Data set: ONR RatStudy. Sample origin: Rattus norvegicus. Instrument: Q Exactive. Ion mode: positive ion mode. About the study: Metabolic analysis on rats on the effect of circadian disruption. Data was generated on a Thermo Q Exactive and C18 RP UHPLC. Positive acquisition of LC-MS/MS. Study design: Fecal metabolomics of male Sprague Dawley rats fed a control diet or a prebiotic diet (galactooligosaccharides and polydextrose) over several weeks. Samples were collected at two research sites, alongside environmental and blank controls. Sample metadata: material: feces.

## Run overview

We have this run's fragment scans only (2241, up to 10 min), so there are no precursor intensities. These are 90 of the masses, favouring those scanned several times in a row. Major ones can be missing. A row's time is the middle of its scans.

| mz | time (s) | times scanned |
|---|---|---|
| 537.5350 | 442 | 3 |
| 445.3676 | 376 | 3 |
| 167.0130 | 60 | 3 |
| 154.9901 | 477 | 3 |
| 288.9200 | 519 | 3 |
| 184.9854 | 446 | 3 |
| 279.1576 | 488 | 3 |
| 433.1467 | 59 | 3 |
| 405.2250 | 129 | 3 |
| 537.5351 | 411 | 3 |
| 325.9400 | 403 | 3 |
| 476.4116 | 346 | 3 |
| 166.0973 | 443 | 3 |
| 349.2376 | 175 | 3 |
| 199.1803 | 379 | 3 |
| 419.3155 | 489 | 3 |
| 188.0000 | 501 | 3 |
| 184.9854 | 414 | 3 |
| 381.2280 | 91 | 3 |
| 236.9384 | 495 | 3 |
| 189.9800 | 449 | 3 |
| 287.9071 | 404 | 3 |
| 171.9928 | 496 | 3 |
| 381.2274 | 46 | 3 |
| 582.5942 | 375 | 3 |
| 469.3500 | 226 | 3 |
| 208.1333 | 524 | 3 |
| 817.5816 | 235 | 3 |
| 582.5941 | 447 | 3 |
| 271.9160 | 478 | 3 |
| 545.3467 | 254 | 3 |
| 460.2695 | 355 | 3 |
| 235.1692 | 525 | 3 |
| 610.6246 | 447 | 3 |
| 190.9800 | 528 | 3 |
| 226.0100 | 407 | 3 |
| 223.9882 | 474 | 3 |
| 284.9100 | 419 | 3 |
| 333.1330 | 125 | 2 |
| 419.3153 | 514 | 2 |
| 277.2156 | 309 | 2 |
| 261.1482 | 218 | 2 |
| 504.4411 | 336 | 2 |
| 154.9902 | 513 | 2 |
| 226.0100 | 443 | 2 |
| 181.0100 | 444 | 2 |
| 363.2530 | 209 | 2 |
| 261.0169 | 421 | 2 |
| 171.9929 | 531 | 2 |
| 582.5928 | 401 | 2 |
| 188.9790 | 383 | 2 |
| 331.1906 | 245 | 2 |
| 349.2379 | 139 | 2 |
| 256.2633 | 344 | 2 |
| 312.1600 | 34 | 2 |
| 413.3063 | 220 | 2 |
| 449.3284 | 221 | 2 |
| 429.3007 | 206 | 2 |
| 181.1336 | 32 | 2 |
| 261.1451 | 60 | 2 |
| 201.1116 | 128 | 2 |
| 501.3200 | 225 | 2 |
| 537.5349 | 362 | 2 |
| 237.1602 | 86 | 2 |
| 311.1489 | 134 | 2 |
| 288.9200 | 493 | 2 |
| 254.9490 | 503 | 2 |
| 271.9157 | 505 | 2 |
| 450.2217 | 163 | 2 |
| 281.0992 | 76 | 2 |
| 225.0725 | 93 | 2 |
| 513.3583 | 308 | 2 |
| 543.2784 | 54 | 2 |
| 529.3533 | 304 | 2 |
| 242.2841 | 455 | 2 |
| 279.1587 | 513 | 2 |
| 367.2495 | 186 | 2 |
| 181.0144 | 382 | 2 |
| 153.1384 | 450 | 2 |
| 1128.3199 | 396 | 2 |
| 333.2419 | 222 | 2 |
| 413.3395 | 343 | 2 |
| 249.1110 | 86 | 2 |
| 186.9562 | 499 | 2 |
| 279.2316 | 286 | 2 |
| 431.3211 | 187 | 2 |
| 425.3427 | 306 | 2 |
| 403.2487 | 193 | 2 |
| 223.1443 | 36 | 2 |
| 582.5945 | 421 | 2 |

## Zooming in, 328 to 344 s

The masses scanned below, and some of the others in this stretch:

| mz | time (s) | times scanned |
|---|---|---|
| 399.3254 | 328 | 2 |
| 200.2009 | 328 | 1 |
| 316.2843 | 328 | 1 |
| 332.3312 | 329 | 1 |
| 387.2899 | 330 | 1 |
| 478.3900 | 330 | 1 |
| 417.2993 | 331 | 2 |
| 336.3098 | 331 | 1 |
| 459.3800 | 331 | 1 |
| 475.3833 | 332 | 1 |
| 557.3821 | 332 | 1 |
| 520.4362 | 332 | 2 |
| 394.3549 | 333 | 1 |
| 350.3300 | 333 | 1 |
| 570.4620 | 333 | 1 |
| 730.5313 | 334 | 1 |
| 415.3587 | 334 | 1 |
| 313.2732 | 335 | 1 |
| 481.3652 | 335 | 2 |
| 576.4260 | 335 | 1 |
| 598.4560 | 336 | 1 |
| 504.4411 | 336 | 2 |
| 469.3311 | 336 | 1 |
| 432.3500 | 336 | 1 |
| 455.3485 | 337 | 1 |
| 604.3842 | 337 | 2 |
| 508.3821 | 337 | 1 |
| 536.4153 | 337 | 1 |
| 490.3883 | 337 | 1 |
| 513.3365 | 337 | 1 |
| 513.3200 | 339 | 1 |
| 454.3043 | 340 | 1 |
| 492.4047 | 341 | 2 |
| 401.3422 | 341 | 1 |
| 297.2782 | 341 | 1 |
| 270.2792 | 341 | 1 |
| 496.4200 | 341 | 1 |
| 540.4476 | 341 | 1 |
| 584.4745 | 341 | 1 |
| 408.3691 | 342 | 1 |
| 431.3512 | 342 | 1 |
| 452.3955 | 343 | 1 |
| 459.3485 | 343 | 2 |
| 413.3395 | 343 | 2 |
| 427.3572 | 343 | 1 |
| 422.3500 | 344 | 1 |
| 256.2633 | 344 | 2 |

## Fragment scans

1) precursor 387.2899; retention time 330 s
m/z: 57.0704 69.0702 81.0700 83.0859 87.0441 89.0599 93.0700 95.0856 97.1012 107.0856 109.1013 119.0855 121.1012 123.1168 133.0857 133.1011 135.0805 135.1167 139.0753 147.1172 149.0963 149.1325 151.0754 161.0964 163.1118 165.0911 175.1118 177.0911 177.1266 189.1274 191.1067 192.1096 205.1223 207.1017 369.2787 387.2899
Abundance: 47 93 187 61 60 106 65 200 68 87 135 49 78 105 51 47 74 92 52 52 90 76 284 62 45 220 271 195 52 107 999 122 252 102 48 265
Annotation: The ion is C25H39O3+.
Peaks:
  57.0704 C4H9+
  69.0702 C5H9+
  81.0700 C6H9+
  83.0859 C6H11+
  87.0441 C4H7O2+
  93.0700 C7H9+
  95.0856 C7H11+
  97.1012 C7H13+
  107.0856 C8H11+
  109.1013 C8H13+
  119.0855 C9H11+
  123.1168 C9H15+
  133.1011 C10H13+
  135.0805 C9H11O+
  135.1167 C10H15+
  139.0753 C8H11O2+
  147.1172 C11H15+
  149.0963 C10H13O+
  149.1325 C11H17+
  151.0754 C9H11O2+
  161.0964 C11H13O+
  163.1118 C11H15O+
  165.0911 C10H13O2+
  175.1118 C12H15O+
  177.0911 C11H13O2+
  177.1266 C12H17O+
  189.1274 C13H17O+ (C12H22O2 lost)
  191.1067 C12H15O2+ (C13H24O lost)
  205.1223 C13H17O2+ (C12H22O lost)
  207.1017 C12H15O3+ (C13H24 lost)
  369.2787 C25H37O2+ (H2O lost)
  387.2899 C25H39O3+ precursor

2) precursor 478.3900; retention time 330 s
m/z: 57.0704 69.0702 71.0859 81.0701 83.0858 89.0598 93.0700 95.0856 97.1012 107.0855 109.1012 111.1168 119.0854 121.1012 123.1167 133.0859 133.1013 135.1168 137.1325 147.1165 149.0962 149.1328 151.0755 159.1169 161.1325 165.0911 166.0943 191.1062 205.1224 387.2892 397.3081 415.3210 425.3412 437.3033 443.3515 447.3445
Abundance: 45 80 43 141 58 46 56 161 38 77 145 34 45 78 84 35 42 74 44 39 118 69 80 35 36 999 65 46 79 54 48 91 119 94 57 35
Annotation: C29H52NO4+; most likely C29H48O4 as [M+NH4]+. No structure assigned. Likely class: Prenol lipids.
Peaks:
  57.0704 C4H9+
  69.0702 C5H9+
  71.0859 C5H11+
  81.0701 C6H9+
  83.0858 C6H11+
  93.0700 C7H9+
  95.0856 C7H11+
  107.0855 C8H11+
  109.1012 C8H13+
  119.0854 C9H11+
  123.1167 C9H15+
  133.1013 C10H13+
  135.1168 C10H15+
  137.1325 C10H17+
  149.0962 C10H13O+
  149.1328 C11H17+
  151.0755 C9H11O2+
  165.0911 C10H13O2+
  191.1062 C12H15O2+
  205.1224 C13H17O2+
  397.3081 C27H41O2+
  415.3210 C27H43O3+
  425.3412 C29H45O2+ (2 H2O + NH3 lost)
  443.3515 C29H47O3+ (H2O + NH3 lost)
Structure candidates for C29H48O4 [M+NH4]+, most likely first:
  13'-carboxy-alpha-tocopherol, Cc1c(C)c2c(c(C)c1O)CCC(C)(CCCC(C)CCCC(C)CCCC(C)C(=O)O)O2, p=48%
  none of these, p=52%

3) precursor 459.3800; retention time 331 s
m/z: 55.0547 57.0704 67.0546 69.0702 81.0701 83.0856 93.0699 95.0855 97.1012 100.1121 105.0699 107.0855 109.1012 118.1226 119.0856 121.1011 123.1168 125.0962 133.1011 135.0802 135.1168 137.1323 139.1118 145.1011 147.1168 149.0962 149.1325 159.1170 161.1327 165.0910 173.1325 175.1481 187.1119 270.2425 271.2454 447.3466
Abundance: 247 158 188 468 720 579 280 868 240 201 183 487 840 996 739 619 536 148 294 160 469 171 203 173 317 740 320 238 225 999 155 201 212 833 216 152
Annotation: Tentative composition C30H51O3+. This ion alone may not settle the call.
Peaks:
  55.0547 C4H7+
  57.0704 C4H9+
  67.0546 C5H7+
  69.0702 C5H9+
  81.0701 C6H9+
  83.0856 C6H11+
  93.0699 C7H9+
  95.0855 C7H11+
  97.1012 C7H13+
  105.0699 C8H9+
  107.0855 C8H11+
  109.1012 C8H13+
  119.0856 C9H11+
  123.1168 C9H15+
  125.0962 C8H13O+
  133.1011 C10H13+
  135.0802 C9H11O+
  135.1168 C10H15+
  137.1323 C10H17+
  139.1118 C9H15O+
  145.1011 C11H13+
  147.1168 C11H15+
  149.0962 C10H13O+
  149.1325 C11H17+
  159.1170 C12H15+
  161.1327 C12H17+
  165.0910 C10H13O2+
  173.1325 C13H17+
  175.1481 C13H19+
  187.1119 C13H15O+

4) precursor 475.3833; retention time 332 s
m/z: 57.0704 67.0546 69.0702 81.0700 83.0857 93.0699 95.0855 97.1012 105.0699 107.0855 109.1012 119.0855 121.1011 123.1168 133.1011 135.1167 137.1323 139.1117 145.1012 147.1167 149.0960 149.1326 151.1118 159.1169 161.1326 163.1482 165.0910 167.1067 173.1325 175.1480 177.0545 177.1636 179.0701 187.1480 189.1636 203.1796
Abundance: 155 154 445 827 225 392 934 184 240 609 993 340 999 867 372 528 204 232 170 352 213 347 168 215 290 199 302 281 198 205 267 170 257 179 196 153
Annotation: Low-mass fragments fit 173.1325 C13H17+, 163.1482 C12H19+, 161.1326 C12H17+, 159.1169 C12H15+, 149.1326 C11H17+, 147.1167 C11H15+, 145.1012 C11H13+, 137.1323 C10H17+, 135.1167 C10H15+, 133.1011 C10H13+, 123.1168 C9H15+, 119.0855 C9H11+, 109.1012 C8H13+, 107.0855 C8H11+, 105.0699 C8H9+, 97.1012 C7H13+, 95.0855 C7H11+, 93.0699 C7H9+, 83.0857 C6H11+, 81.0700 C6H9+, 69.0702 C5H9+, 67.0546 C5H7+, 57.0704 C4H9+. No confident formula. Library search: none.

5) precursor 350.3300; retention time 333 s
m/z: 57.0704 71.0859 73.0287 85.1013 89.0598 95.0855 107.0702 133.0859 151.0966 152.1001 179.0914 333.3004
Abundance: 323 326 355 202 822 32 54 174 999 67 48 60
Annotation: Low-mass fragments fit 107.0702 C4H11O3+, 89.0598 C4H9O2+, 85.1013 C6H13+, 73.0287 C3H5O2+, 71.0859 C5H11+, 57.0704 C4H9+. Possible markers: 89.0598 (polyethylene glycol unit). No confident formula. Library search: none.

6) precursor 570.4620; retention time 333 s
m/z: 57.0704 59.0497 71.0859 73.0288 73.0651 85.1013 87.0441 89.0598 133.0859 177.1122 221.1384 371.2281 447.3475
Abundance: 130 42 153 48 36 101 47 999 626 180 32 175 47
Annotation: C29H64NO9+; most likely C29H60O9 as [M+NH4]+. No structure assigned. Likely class: Organooxygen compounds.
Peaks:
  57.0704 C4H9+
  59.0497 C3H7O+
  71.0859 C5H11+
  73.0288 C3H5O2+
  85.1013 C6H13+
  87.0441 C4H7O2+
  89.0598 C4H9O2+
  133.0859 C6H13O3+
  177.1122 C8H17O4+
  371.2281 C16H35O9+ (C13H29N lost)
Structure candidates for C29H60O9 [M+NH4]+, most likely first:
  CCCCCCCCCCCC(C)OCCOCCOCCOCCOCCOCCOCCOCCO, p=26%
  CCCCCCCCCCCCCOCCOCCOCCOCCOCCOCCOCCOCCO, p=14%
  CCCCCCCCCCC(CC)OCCOCCOCCOCCOCCOCCOCCOCCO (in silico), p=4%
  CCCCCCC(CCCCCC)OCCOCCOCCOCCOCCOCCOCCOCCO (in silico), p=3%
  none of these, p=53%

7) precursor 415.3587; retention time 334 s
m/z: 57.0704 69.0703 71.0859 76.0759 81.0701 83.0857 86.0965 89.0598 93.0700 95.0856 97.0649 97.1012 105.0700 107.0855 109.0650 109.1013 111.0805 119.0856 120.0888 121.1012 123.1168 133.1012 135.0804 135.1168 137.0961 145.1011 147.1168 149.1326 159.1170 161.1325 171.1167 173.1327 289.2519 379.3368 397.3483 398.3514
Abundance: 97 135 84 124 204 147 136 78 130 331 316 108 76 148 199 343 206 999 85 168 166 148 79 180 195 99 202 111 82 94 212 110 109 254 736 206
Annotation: Losses from the precursor: H2O to 397.3483, 2 H2O to 379.3368. Low-mass fragments fit 173.1327 C13H17+, 171.1167 C13H15+, 161.1325 C12H17+, 159.1170 C12H15+, 149.1326 C11H17+, 147.1168 C11H15+, 145.1011 C11H13+, 135.1168 C10H15+, 133.1012 C10H13+, 123.1168 C9H15+, 119.0856 C9H11+, 109.1013 C8H13+, 109.0650 C7H9O+, 107.0855 C8H11+, 105.0700 C8H9+, 97.1012 C7H13+, 95.0856 C7H11+, 93.0700 C7H9+, 89.0598 C4H9O2+, 86.0965 C5H12N+, 83.0857 C6H11+, 81.0701 C6H9+, 76.0759 C3H10NO+, 71.0859 C5H11+, 69.0703 C5H9+, 57.0704 C4H9+. No confident formula. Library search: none.

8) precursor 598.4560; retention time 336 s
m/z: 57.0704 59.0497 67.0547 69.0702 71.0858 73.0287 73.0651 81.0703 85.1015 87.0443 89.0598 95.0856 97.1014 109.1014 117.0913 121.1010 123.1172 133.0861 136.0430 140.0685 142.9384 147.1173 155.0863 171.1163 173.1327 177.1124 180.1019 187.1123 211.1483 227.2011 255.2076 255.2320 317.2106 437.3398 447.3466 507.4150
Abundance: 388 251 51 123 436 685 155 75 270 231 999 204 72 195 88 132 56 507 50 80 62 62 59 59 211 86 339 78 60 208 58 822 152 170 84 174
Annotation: Tentative composition C30H64NO10+. A better scan would help confirm this.
Peaks:
  57.0704 C4H9+
  59.0497 C3H7O+
  67.0547 C5H7+
  69.0702 C5H9+
  71.0858 C5H11+
  73.0287 C3H5O2+
  73.0651 C4H9O+
  81.0703 C6H9+
  85.1015 C6H13+
  87.0443 C4H7O2+
  89.0598 C4H9O2+
  95.0856 C7H11+
  97.1014 C7H13+
  109.1014 C8H13+
  117.0913 C6H13O2+
  123.1172 C9H15+
  133.0861 C6H13O3+
  147.1173 C11H15+
  155.0863 C12H11+
  171.1163 C13H15+
  173.1327 C13H17+
  177.1124 C8H17O4+
  180.1019 C10H14NO2+
  187.1123 C13H15O+
  211.1483 C16H19+
  227.2011 C14H27O2+
  255.2320 C16H31O2+
  317.2106 C20H29O3+

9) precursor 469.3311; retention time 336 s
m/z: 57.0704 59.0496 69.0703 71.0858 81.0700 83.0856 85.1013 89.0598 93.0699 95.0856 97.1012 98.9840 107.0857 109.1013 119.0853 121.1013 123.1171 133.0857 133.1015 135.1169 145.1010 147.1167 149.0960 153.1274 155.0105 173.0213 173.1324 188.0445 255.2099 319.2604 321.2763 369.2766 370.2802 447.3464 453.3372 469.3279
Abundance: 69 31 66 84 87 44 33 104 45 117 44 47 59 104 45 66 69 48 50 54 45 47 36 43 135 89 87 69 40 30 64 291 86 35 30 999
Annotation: Tentative composition C30H45O4+. This ion alone may not settle the call.
Peaks:
  57.0704 C4H9+
  59.0496 C3H7O+
  69.0703 C5H9+
  71.0858 C5H11+
  81.0700 C6H9+
  83.0856 C6H11+
  85.1013 C6H13+
  93.0699 C7H9+
  95.0856 C7H11+
  97.1012 C7H13+
  107.0857 C8H11+
  109.1013 C8H13+
  119.0853 C9H11+
  123.1171 C9H15+
  133.1015 C10H13+
  135.1169 C10H15+
  145.1010 C11H13+
  147.1167 C11H15+
  149.0960 C10H13O+
  153.1274 C10H17O+
  173.1324 C13H17+
  255.2099 C19H27+
  369.2766 C25H37O2+ (C5H8O2 lost)
  469.3279 C30H45O4+ precursor

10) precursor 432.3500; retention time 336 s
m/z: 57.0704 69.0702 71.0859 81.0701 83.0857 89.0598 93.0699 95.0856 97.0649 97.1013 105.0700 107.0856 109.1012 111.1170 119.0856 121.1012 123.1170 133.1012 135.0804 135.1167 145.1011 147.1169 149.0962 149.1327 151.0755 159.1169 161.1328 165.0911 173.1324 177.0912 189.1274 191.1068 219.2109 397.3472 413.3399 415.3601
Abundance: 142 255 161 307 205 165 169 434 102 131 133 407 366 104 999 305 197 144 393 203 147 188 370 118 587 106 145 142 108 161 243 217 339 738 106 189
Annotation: Low-mass fragments fit 173.1324 C13H17+, 161.1328 C12H17+, 159.1169 C12H15+, 149.1327 C11H17+, 147.1169 C11H15+, 145.1011 C11H13+, 135.1167 C10H15+, 133.1012 C10H13+, 123.1170 C9H15+, 119.0856 C9H11+, 111.1170 C8H15+, 109.1012 C8H13+, 107.0856 C8H11+, 105.0700 C8H9+, 97.1013 C7H13+, 95.0856 C7H11+, 93.0699 C7H9+, 89.0598 C4H9O2+, 83.0857 C6H11+, 81.0701 C6H9+, 71.0859 C5H11+, 69.0702 C5H9+, 57.0704 C4H9+. Possible markers: 89.0598 (polyethylene glycol unit). No confident formula. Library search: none.

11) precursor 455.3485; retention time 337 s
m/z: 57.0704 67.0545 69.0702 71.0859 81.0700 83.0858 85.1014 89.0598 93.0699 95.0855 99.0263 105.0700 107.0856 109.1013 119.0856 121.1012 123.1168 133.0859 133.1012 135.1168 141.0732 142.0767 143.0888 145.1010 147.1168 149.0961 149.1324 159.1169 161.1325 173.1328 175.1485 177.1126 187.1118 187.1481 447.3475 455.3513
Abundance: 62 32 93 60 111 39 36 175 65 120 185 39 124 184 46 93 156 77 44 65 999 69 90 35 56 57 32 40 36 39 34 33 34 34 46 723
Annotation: Low-mass fragments fit 147.1168 C11H15+, 135.1168 C10H15+, 123.1168 C9H15+, 109.1013 C8H13+, 107.0856 C8H11+, 95.0855 C7H11+, 93.0699 C7H9+, 89.0598 C4H9O2+, 81.0700 C6H9+, 71.0859 C5H11+, 69.0702 C5H9+, 57.0704 C4H9+. Possible markers: 89.0598 (polyethylene glycol unit). No confident formula. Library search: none.

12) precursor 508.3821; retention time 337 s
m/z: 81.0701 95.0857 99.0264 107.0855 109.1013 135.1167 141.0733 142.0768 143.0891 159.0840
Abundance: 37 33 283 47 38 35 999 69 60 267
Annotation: Candidate ion formulas, none certain: C30H54NO3S+, score 0.31. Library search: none.

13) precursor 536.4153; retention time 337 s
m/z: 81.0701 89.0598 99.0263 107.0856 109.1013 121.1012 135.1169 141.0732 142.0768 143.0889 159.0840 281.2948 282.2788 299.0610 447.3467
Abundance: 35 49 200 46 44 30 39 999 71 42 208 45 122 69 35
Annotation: Tentative composition C28H58NO8+. This ion alone may not settle the call. Some main peaks are unassigned, so the spectrum may be mixed.

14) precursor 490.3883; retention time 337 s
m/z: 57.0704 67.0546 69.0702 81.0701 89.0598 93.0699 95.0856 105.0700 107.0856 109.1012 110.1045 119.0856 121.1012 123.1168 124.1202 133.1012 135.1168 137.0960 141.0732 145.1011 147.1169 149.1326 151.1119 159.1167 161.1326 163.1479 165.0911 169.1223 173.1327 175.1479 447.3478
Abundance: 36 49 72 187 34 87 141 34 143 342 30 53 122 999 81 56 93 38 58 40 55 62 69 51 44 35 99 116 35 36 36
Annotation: C30H52NO4+; most likely C30H48O4 as [M+NH4]+. No structure assigned. Likely class: Prenol lipids.
Peaks:
  67.0546 C5H7+
  69.0702 C5H9+
  81.0701 C6H9+
  93.0699 C7H9+
  95.0856 C7H11+
  107.0856 C8H11+
  109.1012 C8H13+
  119.0856 C9H11+
  123.1168 C9H15+
  133.1012 C10H13+
  135.1168 C10H15+
  147.1169 C11H15+
  149.1326 C11H17+
  151.1119 C10H15O+
  159.1167 C12H15+
  161.1326 C12H17+
  165.0911 C10H13O2+
  169.1223 C10H17O2+

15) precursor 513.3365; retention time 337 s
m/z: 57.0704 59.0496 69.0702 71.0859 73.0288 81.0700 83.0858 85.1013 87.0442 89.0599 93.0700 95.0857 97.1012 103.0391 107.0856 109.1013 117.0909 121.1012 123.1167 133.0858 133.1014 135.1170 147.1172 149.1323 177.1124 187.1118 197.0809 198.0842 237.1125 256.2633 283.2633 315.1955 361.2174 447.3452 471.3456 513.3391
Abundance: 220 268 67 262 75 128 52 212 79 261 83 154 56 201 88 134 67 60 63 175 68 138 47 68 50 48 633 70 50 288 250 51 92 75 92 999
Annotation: Low-mass fragments fit 149.1323 C11H17+, 147.1172 C11H15+, 135.1170 C10H15+, 133.1014 C10H13+, 123.1167 C9H15+, 109.1013 C8H13+, 107.0856 C8H11+, 103.0391 C4H7O3+, 97.1012 C7H13+, 95.0857 C7H11+, 93.0700 C7H9+, 89.0599 C4H9O2+, 87.0442 C4H7O2+, 85.1013 C6H13+, 83.0858 C6H11+, 81.0700 C6H9+, 73.0288 C3H5O2+, 71.0859 C5H11+, 69.0702 C5H9+, 59.0496 C3H7O+, 57.0704 C4H9+. Possible markers: 89.0599 (polyethylene glycol unit). No confident formula. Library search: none.

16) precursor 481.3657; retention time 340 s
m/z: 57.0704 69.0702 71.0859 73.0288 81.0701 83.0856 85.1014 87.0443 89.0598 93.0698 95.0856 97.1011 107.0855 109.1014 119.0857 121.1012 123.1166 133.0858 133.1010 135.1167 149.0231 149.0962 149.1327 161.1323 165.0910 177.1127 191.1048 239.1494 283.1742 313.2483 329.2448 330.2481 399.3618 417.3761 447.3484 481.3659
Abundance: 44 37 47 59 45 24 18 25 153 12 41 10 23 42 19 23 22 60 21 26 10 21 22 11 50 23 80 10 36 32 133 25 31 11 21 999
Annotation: C30H50NaO3+; most likely C30H50O3 as [M+Na]+. No structure assigned.
Peaks:
  57.0704 C4H9+
  69.0702 C5H9+
  71.0859 C5H11+
  73.0288 C3H5O2+
  81.0701 C6H9+
  83.0856 C6H11+
  85.1014 C6H13+
  87.0443 C4H7O2+
  93.0698 C7H9+
  95.0856 C7H11+
  97.1011 C7H13+
  107.0855 C8H11+
  109.1014 C8H13+
  119.0857 C9H11+
  123.1166 C9H15+
  133.1010 C10H13+
  135.1167 C10H15+
  149.0231 C8H5O3+
  149.0962 C10H13O+
  149.1327 C11H17+
  161.1323 C12H17+
  165.0910 C10H13O2+
  191.1048 C10H16NaO2+
  313.2483 C20H34NaO+ (C10H16O2 lost)
  329.2448 C20H34NaO2+ (C10H16O lost)
  481.3659 C30H50NaO3+ precursor

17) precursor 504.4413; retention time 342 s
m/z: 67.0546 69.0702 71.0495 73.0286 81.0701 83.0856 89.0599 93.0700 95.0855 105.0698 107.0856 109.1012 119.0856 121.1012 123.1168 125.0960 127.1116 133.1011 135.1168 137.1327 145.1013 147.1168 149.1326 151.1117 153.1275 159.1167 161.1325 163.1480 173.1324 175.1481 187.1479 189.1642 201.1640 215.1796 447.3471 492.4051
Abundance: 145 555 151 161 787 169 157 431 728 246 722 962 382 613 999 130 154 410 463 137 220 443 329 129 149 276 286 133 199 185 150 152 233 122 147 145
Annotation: C32H58NO3+; most likely C32H54O3 as [M+NH4]+. No structure assigned.
Peaks:
  67.0546 C5H7+
  69.0702 C5H9+
  71.0495 C4H7O+
  73.0286 C3H5O2+
  81.0701 C6H9+
  83.0856 C6H11+
  93.0700 C7H9+
  95.0855 C7H11+
  105.0698 C8H9+
  107.0856 C8H11+
  109.1012 C8H13+
  119.0856 C9H11+
  123.1168 C9H15+
  125.0960 C8H13O+
  127.1116 C8H15O+
  133.1011 C10H13+
  135.1168 C10H15+
  137.1327 C10H17+
  145.1013 C11H13+
  147.1168 C11H15+
  149.1326 C11H17+
  151.1117 C10H15O+
  153.1275 C10H17O+
  159.1167 C12H15+
  161.1325 C12H17+
  163.1480 C12H19+
  173.1324 C13H17+
  175.1481 C13H19+
  187.1479 C14H19+
  189.1642 C14H21+
  201.1640 C15H21+
  215.1796 C16H23+

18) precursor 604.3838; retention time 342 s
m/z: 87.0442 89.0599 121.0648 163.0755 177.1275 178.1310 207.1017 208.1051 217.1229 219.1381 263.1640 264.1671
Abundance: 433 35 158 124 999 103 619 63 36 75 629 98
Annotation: [M+NH4]+ of C34H50O8, probably Cc1cc(CCC(=O)OCCOCCOCCOC(=O)CCc2cc(C)c(O)c(C(C)(C)C)c2)cc(C(C)(C)C)c1O. Likely class: Benzene and substituted derivatives.
Peaks:
  87.0442 C4H7O2+
  121.0648 C8H9O+
  163.0755 C10H11O2+
  177.1275 C12H17O+ (*Cc1cc(C)c(O)c(C(C)(C)C)c1)
  207.1017 C12H15O3+
  219.1381 C14H19O2+ (*C(=O)CCc1cc(C)c(O)c(C(C)(C)C)c1)
  263.1640 C16H23O3+ (*CCOC(=O)CCc1cc(C)c(O)c(C(C)(C)C)c1)
Structure candidates for C34H50O8 [M+NH4]+, most likely first:
  Cc1cc(CCC(=O)OCCOCCOCCOC(=O)CCc2cc(C)c(O)c(C(C)(C)C)c2)cc(C(C)(C)C)c1O, p=85%
  none of these, p=15%

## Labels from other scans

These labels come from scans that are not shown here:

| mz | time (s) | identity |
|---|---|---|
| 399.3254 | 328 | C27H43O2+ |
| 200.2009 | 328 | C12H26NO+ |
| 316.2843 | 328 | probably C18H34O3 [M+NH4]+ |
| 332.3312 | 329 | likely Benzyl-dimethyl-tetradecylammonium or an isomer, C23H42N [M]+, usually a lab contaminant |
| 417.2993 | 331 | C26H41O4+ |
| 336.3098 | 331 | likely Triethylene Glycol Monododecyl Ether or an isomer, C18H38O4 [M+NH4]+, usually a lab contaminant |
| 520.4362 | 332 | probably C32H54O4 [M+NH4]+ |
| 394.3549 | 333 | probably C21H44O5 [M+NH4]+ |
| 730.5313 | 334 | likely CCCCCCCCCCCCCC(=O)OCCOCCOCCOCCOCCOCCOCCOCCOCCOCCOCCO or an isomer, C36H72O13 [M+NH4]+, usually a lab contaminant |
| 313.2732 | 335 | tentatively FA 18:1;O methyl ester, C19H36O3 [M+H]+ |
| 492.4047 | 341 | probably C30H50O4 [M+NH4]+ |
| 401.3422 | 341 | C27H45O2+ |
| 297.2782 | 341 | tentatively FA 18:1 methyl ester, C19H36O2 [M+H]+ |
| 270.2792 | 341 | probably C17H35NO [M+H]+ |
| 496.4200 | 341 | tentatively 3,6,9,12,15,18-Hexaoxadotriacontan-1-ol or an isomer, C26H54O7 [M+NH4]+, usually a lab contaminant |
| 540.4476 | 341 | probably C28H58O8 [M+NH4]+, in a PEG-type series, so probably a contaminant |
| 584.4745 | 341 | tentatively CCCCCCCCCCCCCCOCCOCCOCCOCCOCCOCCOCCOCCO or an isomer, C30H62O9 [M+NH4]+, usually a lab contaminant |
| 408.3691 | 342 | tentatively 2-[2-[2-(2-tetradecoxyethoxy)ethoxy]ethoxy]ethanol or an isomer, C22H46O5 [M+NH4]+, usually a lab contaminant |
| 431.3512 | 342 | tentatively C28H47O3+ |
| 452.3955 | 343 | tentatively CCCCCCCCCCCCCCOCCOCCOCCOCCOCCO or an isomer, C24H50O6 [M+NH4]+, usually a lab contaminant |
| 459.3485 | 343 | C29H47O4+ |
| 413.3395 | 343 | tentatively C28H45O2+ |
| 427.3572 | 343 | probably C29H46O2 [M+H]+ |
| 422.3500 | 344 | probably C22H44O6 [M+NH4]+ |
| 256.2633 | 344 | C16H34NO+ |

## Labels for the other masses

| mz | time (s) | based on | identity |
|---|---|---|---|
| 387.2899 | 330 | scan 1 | C25H39O3+ |
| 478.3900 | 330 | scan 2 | probably C29H48O4 [M+NH4]+ |
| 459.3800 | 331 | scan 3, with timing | probably [M+H]+ of the molecule that gives 481.3652 (C30H50O3) |
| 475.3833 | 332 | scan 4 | unlabelled |
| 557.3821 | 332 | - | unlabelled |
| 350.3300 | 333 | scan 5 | unlabelled |
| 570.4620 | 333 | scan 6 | probably C29H60O9 [M+NH4]+ |
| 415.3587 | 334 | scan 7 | unlabelled |
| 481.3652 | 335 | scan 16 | probably C30H50O3 [M+Na]+ |
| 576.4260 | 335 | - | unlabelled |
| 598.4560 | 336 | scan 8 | tentatively C30H64NO10+ |
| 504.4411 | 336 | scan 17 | probably C32H54O3 [M+NH4]+ |
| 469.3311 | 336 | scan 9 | tentatively C30H45O4+ |
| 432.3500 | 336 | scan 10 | unlabelled |
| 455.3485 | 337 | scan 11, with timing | probably [M+H-H2O]+ of the molecule that gives 490.3883 (C30H48O4) |
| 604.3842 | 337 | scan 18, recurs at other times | likely Cc1cc(CCC(=O)OCCOCCOCCOC(=O)CCc2cc(C)c(O)c(C(C)(C)C)c2)cc(C(C)(C)C)c1O, C34H50O8 [M+NH4]+, usually a lab contaminant (perhaps background, or a peak's tail) |
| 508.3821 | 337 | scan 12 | unlabelled |
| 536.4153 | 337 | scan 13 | tentatively C28H58NO8+ (the spectrum may be mixed) |
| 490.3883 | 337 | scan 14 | probably C30H48O4 [M+NH4]+ |
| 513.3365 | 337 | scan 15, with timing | probably [M+K]+ of the molecule that gives 492.4047 (C30H50O4) |
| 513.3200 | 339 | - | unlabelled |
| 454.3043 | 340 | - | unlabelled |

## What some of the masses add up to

- At 335 s, 2 masses probably come from one molecule, C30H50O3: 481.3652 [M+Na]+ and 459.3800 [M+H]+.
- At 337 s, 2 masses probably come from one molecule, C30H48O4: 490.3883 [M+NH4]+ and 455.3485 [M+H-H2O]+.
- At 341 s, 2 masses probably come from one molecule, C30H50O4: 492.4047 [M+NH4]+ and 513.3365 [M+K]+.